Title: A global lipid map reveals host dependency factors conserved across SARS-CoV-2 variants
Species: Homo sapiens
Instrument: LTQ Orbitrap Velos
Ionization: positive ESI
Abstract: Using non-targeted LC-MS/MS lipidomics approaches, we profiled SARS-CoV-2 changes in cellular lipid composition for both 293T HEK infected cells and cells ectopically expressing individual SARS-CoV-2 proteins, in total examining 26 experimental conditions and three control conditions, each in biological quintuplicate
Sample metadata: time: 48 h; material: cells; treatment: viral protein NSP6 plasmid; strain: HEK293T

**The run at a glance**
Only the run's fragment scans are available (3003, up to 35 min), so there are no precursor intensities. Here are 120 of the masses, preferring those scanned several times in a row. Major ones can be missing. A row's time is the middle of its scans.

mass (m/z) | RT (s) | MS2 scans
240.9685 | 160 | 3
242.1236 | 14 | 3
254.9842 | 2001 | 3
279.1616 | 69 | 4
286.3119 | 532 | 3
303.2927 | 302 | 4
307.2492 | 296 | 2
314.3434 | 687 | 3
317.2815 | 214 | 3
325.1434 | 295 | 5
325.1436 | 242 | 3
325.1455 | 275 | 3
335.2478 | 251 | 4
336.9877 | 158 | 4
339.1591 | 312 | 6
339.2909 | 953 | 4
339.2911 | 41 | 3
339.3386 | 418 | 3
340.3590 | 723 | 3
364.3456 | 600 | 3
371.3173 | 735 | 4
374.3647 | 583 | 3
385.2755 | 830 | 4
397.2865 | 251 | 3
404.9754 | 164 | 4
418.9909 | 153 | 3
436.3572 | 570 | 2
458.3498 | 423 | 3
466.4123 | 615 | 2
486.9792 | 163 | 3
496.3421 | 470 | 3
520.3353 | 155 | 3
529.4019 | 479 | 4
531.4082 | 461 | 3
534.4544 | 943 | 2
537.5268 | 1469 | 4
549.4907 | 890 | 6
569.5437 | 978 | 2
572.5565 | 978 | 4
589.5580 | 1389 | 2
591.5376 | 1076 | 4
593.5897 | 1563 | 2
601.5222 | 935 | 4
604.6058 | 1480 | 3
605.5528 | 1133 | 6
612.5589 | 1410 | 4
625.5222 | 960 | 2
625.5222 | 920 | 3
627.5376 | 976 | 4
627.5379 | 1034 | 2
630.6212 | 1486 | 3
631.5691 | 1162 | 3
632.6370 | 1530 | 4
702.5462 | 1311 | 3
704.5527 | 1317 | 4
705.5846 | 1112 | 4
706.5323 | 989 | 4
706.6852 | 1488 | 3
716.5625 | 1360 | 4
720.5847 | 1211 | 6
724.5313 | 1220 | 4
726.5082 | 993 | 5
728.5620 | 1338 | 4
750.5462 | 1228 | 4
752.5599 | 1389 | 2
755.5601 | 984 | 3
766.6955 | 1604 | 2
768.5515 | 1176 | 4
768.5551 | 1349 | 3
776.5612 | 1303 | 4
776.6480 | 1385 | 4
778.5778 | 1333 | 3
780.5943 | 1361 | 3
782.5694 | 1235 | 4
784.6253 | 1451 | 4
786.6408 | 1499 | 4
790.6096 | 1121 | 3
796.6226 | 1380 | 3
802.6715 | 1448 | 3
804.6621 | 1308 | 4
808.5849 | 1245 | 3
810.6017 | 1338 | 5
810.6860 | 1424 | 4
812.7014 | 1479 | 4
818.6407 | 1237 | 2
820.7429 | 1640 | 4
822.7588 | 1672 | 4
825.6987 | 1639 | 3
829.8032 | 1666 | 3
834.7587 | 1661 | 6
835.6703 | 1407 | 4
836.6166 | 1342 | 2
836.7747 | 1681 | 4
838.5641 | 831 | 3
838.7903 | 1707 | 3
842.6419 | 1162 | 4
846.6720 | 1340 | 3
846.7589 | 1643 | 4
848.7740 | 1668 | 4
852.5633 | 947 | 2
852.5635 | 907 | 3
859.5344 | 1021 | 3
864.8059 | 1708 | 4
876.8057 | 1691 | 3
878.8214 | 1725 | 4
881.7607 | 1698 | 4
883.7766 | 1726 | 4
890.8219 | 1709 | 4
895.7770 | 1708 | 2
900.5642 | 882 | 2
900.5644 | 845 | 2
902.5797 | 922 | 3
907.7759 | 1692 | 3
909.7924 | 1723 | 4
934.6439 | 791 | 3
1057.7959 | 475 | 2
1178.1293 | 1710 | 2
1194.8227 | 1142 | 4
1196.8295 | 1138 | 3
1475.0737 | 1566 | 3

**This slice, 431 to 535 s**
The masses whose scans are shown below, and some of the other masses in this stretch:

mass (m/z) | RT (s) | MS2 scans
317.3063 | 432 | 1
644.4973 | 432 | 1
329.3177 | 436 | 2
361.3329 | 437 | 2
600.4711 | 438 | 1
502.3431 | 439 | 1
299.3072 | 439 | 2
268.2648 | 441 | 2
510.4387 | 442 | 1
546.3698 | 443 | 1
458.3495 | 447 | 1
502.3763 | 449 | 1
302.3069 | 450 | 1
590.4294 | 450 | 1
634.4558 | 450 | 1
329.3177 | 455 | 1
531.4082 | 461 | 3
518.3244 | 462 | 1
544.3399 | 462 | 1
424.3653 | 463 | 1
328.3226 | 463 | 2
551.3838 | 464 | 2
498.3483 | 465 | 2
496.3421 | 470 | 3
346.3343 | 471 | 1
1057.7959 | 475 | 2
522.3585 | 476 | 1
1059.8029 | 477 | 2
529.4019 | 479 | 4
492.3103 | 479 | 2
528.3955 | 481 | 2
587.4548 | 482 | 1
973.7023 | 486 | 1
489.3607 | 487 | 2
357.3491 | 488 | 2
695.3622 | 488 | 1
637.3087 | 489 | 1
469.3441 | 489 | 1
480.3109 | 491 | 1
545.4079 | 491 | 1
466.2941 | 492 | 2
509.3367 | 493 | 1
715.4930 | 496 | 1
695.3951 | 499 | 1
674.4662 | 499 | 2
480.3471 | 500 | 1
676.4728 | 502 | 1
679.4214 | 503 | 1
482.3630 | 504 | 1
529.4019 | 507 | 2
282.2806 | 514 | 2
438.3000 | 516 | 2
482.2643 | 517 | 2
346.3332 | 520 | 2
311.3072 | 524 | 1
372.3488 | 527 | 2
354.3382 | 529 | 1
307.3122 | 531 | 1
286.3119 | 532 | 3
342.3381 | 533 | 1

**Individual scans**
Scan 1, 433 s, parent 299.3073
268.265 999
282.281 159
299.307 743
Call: Likely formula C18H38N2O ([M+H]+, ion C18H39N2O+).
Ranked candidates for C18H38N2O [M+H]+:
  N-[3-(methylamino)propyl]tetradecanamide, CCCCCCCCCCCCCC(=O)NCCCNC (0.39)
  none of these (0.61)
Fragment ions:
  268.265 C17H34NO+ (CH5N lost)
  282.281 C18H36NO+ (NH3 lost)
  299.307 C18H39N2O+ (precursor)

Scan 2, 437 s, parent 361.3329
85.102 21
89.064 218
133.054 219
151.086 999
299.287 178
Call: The ion is C21H45O4+. This scan alone may not settle the call. Much of the strong signal is not assigned to this ion.

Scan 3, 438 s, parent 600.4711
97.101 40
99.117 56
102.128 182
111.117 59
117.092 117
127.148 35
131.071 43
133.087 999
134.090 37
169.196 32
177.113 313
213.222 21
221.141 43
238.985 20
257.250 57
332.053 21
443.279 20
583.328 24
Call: Likely Polidocanol, CCCCCCCCCCCCOCCOCCOCCOCCOCCOCCOCCOCCOCCO or a close isomer (C30H62O10, [M+NH4]+). Likely class: Organooxygen compounds.
Fragment ions:
  97.101 C7H13+
  99.117 C7H15+
  111.117 C8H15+
  117.092 C6H13O2+
  131.071 C6H11O3+
  133.087 C6H13O3+
  177.113 C8H17O4+
  257.250 C16H33O2+

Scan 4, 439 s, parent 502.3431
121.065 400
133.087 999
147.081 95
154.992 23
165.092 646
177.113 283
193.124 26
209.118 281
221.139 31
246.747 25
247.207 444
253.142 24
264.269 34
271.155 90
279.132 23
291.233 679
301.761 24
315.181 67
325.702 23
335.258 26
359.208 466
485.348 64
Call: Tentative composition C23H52NO8S+. This spectrum alone may not be enough to confirm it.
Ranked candidates for C23H48O8S [M+NH4]+:
  CCCCCCCCCCCCCCCOCCOCCOCCOCCOS(=O)(=O)O (0.28)
  none of these (0.72)
Fragment ions:
  121.065 C8H9O+
  133.087 C6H13O3+
  147.081 C10H11O+
  165.092 C10H13O2+
  177.113 C8H17O4+
  209.118 C12H17O3+
  247.207 C17H27O+
  271.155 C14H23O5+

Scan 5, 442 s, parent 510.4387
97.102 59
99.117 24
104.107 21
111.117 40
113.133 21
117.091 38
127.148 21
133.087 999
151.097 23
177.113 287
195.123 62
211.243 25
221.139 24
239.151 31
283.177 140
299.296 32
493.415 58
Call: Tentatively CCCCCCCCCCCCCCCOCCOCCOCCOCCOCCOCCO or a related isomer (C27H56O7, [M+NH4]+). Likely class: Organooxygen compounds.
Ranked candidates for C27H56O7 [M+NH4]+:
  CCCCCCCCCCCCCCCOCCOCCOCCOCCOCCOCCO (0.27)
  none of these (0.73)
Fragment ions:
  97.102 C7H13+
  283.177 C12H27O7+

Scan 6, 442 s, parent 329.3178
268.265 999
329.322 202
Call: The ion is C19H41N2O2+.
Ranked candidates for C19H40N2O2 [M+H]+:
  N,N-dimethyl-3-(tetradecanoylamino)propan-1-amine oxide, CCCCCCCCCCCCCC(=O)NCCC[N+](C)(C)[O-] (0.28)
  none of these (0.72)
Fragment ions:
  268.265 C17H34NO+ (C2H7NO lost)
  329.322 C19H41N2O2+ (precursor)

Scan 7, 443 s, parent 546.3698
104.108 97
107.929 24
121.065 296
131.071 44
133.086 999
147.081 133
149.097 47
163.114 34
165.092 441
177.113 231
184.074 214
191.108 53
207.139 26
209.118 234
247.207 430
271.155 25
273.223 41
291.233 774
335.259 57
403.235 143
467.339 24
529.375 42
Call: By mass alone: 133.086 C6H13O3+, 121.065 C8H9O+, 104.108 C5H14NO+. Often a marker: 133.086 (polyethylene glycol unit); isomers are possible.

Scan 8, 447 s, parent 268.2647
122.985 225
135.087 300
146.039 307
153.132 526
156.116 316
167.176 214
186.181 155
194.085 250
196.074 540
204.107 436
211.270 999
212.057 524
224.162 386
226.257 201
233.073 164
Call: Tentative composition C17H34NO+. This scan alone may not settle the call. Much of the strong signal is not assigned to this ion.

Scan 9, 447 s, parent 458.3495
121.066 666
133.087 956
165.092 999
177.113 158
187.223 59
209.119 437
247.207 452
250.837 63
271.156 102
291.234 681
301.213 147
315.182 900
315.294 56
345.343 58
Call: Likely formula C25H44O6 ([M+NH4]+, ion C25H48NO6+). Likely class: Benzene and substituted derivatives.
Ranked candidates for C25H44O6 [M+NH4]+:
  CCCCCCC(C)(C)c1ccc(OCCOCCOCCOCCOCCO)cc1 (0.43)
  CCCCCCCCCc1ccc(OCCOCCOCCOCCOCCO)cc1 (0.11)
  CCCCCC(C)(CC)c1ccc(OCCOCCOCCOCCOCCO)cc1 (0.04)
  CCC(C)CCC(CC)c1ccc(OCCOCCOCCOCCOCCO)cc1 (0.04)
  none of these (0.38)
Fragment ions:
  121.066 C8H9O+
  165.092 C10H13O2+
  209.119 C12H17O3+
  247.207 C17H27O+
  271.156 C14H23O5+
  315.182 C16H27O6+

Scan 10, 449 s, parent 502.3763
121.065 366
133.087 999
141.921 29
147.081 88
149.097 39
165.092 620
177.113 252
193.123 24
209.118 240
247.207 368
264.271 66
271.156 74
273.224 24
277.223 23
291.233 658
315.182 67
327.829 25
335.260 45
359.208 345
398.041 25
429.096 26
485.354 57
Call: Tentatively CCCCCCCCCc1ccc(OCCOCCOCCOCCOCCOCCO)cc1 or a related isomer (C27H48O7, [M+NH4]+). Likely class: Benzene and substituted derivatives.
Ranked candidates for C27H48O7 [M+NH4]+:
  CCCCCCCCCc1ccc(OCCOCCOCCOCCOCCOCCO)cc1 (0.37)
  CCCCCCC(C)(C)c1ccc(OCCOCCOCCOCCOCCOCCO)cc1 (0.29)
  CCC(C)CCC(CC)c1ccc(OCCOCCOCCOCCOCCOCCO)cc1 (0.04)
  none of these (0.30)
Fragment ions:
  121.065 C8H9O+
  147.081 C10H11O+
  165.092 C10H13O2+
  209.118 C12H17O3+
  247.207 C17H27O+
  264.271 C18H34N+
  271.156 C14H23O5+
  315.182 C16H27O6+
  359.208 C18H31O7+

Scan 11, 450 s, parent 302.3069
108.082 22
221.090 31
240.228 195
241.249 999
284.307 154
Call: The ion is C18H40NO2+. Much of the strong signal is not assigned to this ion.

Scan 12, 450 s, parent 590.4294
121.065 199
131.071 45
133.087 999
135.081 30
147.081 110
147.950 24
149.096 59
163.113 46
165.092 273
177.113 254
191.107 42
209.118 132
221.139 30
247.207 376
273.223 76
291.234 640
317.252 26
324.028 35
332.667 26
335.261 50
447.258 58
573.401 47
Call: Tentatively CCCCCCCCCc1ccc(OCCOCCOCCOCCOCCOCCOCCOCCO)cc1 or a related isomer (C31H56O9, [M+NH4]+).
Ranked candidates for C31H56O9 [M+NH4]+:
  CCCCCCCCCc1ccc(OCCOCCOCCOCCOCCOCCOCCOCCO)cc1 (0.29)
  CCC(C)CCC(CC)c1ccc(OCCOCCOCCOCCOCCOCCOCCOCCO)cc1 (0.04)
  CCCCCCC(C)(C)c1ccc(OCCOCCOCCOCCOCCOCCOCCOCCO)cc1 (0.04)
  CCCCC(CCCC)c1ccc(OCCOCCOCCOCCOCCOCCOCCOCCO)cc1 (0.03)
  none of these (0.60)
Fragment ions:
  121.065 C8H9O+
  131.071 C6H11O3+
  147.081 C10H11O+
  149.096 C10H13O+
  163.113 C11H15O+
  165.092 C10H13O2+
  191.107 C12H15O2+
  209.118 C12H17O3+
  247.207 C17H27O+
  273.223 C19H29O+
  291.234 C19H31O2+

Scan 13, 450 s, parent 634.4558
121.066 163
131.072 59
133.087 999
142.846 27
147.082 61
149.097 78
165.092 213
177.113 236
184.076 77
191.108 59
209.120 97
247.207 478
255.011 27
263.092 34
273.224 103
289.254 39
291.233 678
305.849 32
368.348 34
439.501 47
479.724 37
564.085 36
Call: [M+NH4]+ of C33H60O10: Nonoxynol-9, CCCCCCCCCc1ccc(OCCOCCOCCOCCOCCOCCOCCOCCOCCO)cc1, or an isomer much like it. Likely class: Phenol ethers.
Ranked candidates for C33H60O10 [M+NH4]+:
  Nonoxynol-9, CCCCCCCCCc1ccc(OCCOCCOCCOCCOCCOCCOCCOCCOCCO)cc1 (0.38)
  CCC(C)CC(C)(CC)c1ccc(OCCOCCOCCOCCOCCOCCOCCOCCOCCO)cc1 (0.06)
  CCC(C)CCC(CC)c1ccc(OCCOCCOCCOCCOCCOCCOCCOCCOCCO)cc1 (0.05)
  CCCCCCC(C)(C)c1ccc(OCCOCCOCCOCCOCCOCCOCCOCCOCCO)cc1 (0.04)
  none of these (0.47)
Fragment ions:
  121.066 C8H9O+
  133.087 C6H13O3+
  147.082 C10H11O+
  149.097 C10H13O+
  165.092 C10H13O2+
  177.113 C8H17O4+
  184.076 C12H10NO+
  191.108 C12H15O2+
  247.207 C17H27O+
  291.233 C19H31O2+

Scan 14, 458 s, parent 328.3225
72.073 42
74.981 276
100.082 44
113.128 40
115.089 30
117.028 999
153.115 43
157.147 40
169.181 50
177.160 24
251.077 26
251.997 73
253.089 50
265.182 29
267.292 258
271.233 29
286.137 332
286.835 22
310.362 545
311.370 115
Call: Tentative composition C20H42NO2+. Much of the strong signal is not assigned to this ion.

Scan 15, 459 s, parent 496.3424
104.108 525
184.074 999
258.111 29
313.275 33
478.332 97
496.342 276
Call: Level 3: LPC 16:0 | C24H50NO7P | [M+H]+.
Fragment ions:
  104.108 C5H14NO+
  184.074 C5H15NO4P+
  478.332 C24H49NO6P+ (H2O lost)
  496.342 C24H51NO7P+ (precursor)

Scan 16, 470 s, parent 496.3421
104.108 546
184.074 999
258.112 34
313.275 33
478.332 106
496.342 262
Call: LPC 16:0, C24H50NO7P, [M+H]+; lysophosphatidylcholine by its class-specific fragments.
Fragment ions:
  104.108 C5H14NO+
  184.074 C5H15NO4P+
  478.332 C24H49NO6P+ (H2O lost)
  496.342 C24H51NO7P+ (precursor)

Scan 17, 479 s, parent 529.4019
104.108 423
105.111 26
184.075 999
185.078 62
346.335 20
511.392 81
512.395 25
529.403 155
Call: Precursor ion composition C32H53N2O4+; no structure assigned.
Fragment ions:
  104.108 C5H14NO+
  511.392 C32H51N2O3+ (H2O lost)
  529.403 C32H53N2O4+ (precursor)

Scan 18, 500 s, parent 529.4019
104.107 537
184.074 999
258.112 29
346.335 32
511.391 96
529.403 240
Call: The ion is best explained as C32H53N2O4+.
Fragment ions:
  104.107 C5H14NO+
  511.391 C32H51N2O3+ (H2O lost)
  529.403 C32H53N2O4+ (precursor)

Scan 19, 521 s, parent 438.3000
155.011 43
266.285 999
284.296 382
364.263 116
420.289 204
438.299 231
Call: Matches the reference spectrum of LPE O-16:1: C21H44NO6P, ion [M+H]+. Compound class: ether lysophosphatidylethanolamine.
Fragment ions:
  155.011 C3H8O5P+
  266.285 C18H36N+
  284.296 C18H38NO+
  364.263 C18H39NO4P+ (C3H6O2 lost)
  420.289 C21H43NO5P+ (H2O lost)
  438.299 C21H45NO6P+ (precursor)

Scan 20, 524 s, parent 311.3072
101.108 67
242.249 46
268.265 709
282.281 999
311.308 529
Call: Likely formula C19H38N2O ([M+H]+, ion C19H39N2O+).
Fragment ions:
  101.108 C5H13N2+
  242.249 C15H32NO+ (C4H7N lost)
  268.265 C17H34NO+ (C2H5N lost)
  282.281 C18H36NO+ (CH3N lost)
  311.308 C19H39N2O+ (precursor)

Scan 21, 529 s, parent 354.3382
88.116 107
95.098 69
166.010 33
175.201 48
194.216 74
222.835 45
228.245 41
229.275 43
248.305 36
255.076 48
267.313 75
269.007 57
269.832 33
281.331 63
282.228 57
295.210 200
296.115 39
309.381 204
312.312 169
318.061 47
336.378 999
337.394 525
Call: Tentative composition C22H44NO2+. This scan alone may not settle the call. Much of the strong signal is not assigned to this ion.

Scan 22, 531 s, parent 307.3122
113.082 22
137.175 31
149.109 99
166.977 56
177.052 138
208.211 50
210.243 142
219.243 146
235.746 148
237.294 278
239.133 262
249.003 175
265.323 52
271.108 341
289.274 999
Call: Tentative composition C20H39N2+. This scan alone may not settle the call. Much of the strong signal is not assigned to this ion.

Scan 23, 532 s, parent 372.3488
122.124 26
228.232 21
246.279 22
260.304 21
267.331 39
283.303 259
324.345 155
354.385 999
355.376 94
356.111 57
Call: The ion is C22H46NO3+. This scan alone may not settle the call. Much of the strong signal is not assigned to this ion.

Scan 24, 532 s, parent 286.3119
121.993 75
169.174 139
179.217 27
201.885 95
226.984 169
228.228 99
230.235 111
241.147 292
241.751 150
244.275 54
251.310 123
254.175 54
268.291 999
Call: Tentative composition C18H40NO+. Much of the strong signal is not assigned to this ion.

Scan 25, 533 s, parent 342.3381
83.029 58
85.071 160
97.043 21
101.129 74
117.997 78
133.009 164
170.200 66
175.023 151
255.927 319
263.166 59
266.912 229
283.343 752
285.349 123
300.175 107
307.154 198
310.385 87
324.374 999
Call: Tentative composition C21H44NO2+. This scan alone may not settle the call. Much of the strong signal is not assigned to this ion.

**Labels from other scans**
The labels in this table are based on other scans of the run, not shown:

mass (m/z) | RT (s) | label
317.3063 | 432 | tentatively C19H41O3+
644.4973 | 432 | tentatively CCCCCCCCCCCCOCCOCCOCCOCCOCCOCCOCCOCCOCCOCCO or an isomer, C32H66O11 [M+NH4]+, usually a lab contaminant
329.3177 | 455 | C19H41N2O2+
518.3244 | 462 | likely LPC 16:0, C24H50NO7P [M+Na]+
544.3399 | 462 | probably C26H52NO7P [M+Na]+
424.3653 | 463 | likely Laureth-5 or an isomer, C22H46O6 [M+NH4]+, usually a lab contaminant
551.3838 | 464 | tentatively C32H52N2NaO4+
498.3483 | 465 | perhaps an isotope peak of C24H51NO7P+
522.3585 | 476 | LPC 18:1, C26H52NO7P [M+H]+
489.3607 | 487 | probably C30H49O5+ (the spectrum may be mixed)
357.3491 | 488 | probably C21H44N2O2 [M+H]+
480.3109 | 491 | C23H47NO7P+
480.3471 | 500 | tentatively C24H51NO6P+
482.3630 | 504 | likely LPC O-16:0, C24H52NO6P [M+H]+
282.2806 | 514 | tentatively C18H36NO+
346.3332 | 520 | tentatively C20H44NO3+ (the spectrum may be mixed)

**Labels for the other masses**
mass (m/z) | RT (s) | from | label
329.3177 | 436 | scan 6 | C19H41N2O2+
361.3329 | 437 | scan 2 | probably C21H45O4+ (the spectrum may be mixed)
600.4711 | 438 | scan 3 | likely Polidocanol or an isomer, C30H62O10 [M+NH4]+, usually a lab contaminant
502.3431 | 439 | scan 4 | tentatively C23H52NO8S+
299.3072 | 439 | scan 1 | probably C18H38N2O [M+H]+
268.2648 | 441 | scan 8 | tentatively C17H34NO+ (the spectrum may be mixed)
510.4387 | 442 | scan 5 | tentatively CCCCCCCCCCCCCCCOCCOCCOCCOCCOCCOCCO or an isomer, C27H56O7 [M+NH4]+, usually a lab contaminant
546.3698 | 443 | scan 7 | unknown
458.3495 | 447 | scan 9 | probably C25H44O6 [M+NH4]+
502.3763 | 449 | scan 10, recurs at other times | tentatively CCCCCCCCCc1ccc(OCCOCCOCCOCCOCCOCCO)cc1 or an isomer, C27H48O7 [M+NH4]+, usually a lab contaminant (perhaps background, or a peak's tail)
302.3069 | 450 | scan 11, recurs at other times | probably C18H40NO2+ (the spectrum may be mixed) (perhaps background, or a peak's tail)
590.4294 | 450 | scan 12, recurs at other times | tentatively CCCCCCCCCc1ccc(OCCOCCOCCOCCOCCOCCOCCOCCO)cc1 or an isomer, C31H56O9 [M+NH4]+, usually a lab contaminant (perhaps background, or a peak's tail)
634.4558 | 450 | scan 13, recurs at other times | Nonoxynol-9 or an isomer, C33H60O10 [M+NH4]+, usually a lab contaminant (perhaps background, or a peak's tail)
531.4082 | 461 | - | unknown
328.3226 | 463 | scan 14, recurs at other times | tentatively C20H42NO2+ (the spectrum may be mixed) (perhaps background, or a peak's tail)
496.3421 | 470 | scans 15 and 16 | LPC 16:0, C24H50NO7P [M+H]+
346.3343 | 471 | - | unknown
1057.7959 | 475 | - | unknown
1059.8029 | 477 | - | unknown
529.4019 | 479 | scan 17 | C32H53N2O4+
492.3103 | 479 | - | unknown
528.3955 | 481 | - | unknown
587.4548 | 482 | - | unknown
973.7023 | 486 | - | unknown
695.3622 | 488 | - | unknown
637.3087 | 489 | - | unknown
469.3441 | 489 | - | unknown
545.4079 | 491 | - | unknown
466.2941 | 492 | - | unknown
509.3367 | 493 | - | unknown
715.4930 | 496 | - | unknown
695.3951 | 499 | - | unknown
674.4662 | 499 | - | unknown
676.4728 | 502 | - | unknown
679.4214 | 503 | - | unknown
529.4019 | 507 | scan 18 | C32H53N2O4+
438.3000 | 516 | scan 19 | putatively LPE O-16:1, C21H44NO6P [M+H]+
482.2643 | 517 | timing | probably [M+2Na-H]+ of the molecule that gives 438.3000 (putatively LPE O-16:1)
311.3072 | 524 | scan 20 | probably C19H38N2O [M+H]+
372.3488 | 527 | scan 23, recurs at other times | probably C22H46NO3+ (the spectrum may be mixed) (perhaps background, or a peak's tail)
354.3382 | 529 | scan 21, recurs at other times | tentatively C22H44NO2+ (the spectrum may be mixed) (perhaps background, or a peak's tail)
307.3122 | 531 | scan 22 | tentatively C20H39N2+ (the spectrum may be mixed)
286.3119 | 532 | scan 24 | tentatively C18H40NO+ (the spectrum may be mixed)
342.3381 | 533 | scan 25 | tentatively C21H44NO2+ (the spectrum may be mixed)

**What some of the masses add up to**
- At 516 s, 2 masses probably come from one molecule, putatively LPE O-16:1 (C21H44NO6P): 438.3000 [M+H]+ and 482.2643 [M+2Na-H]+.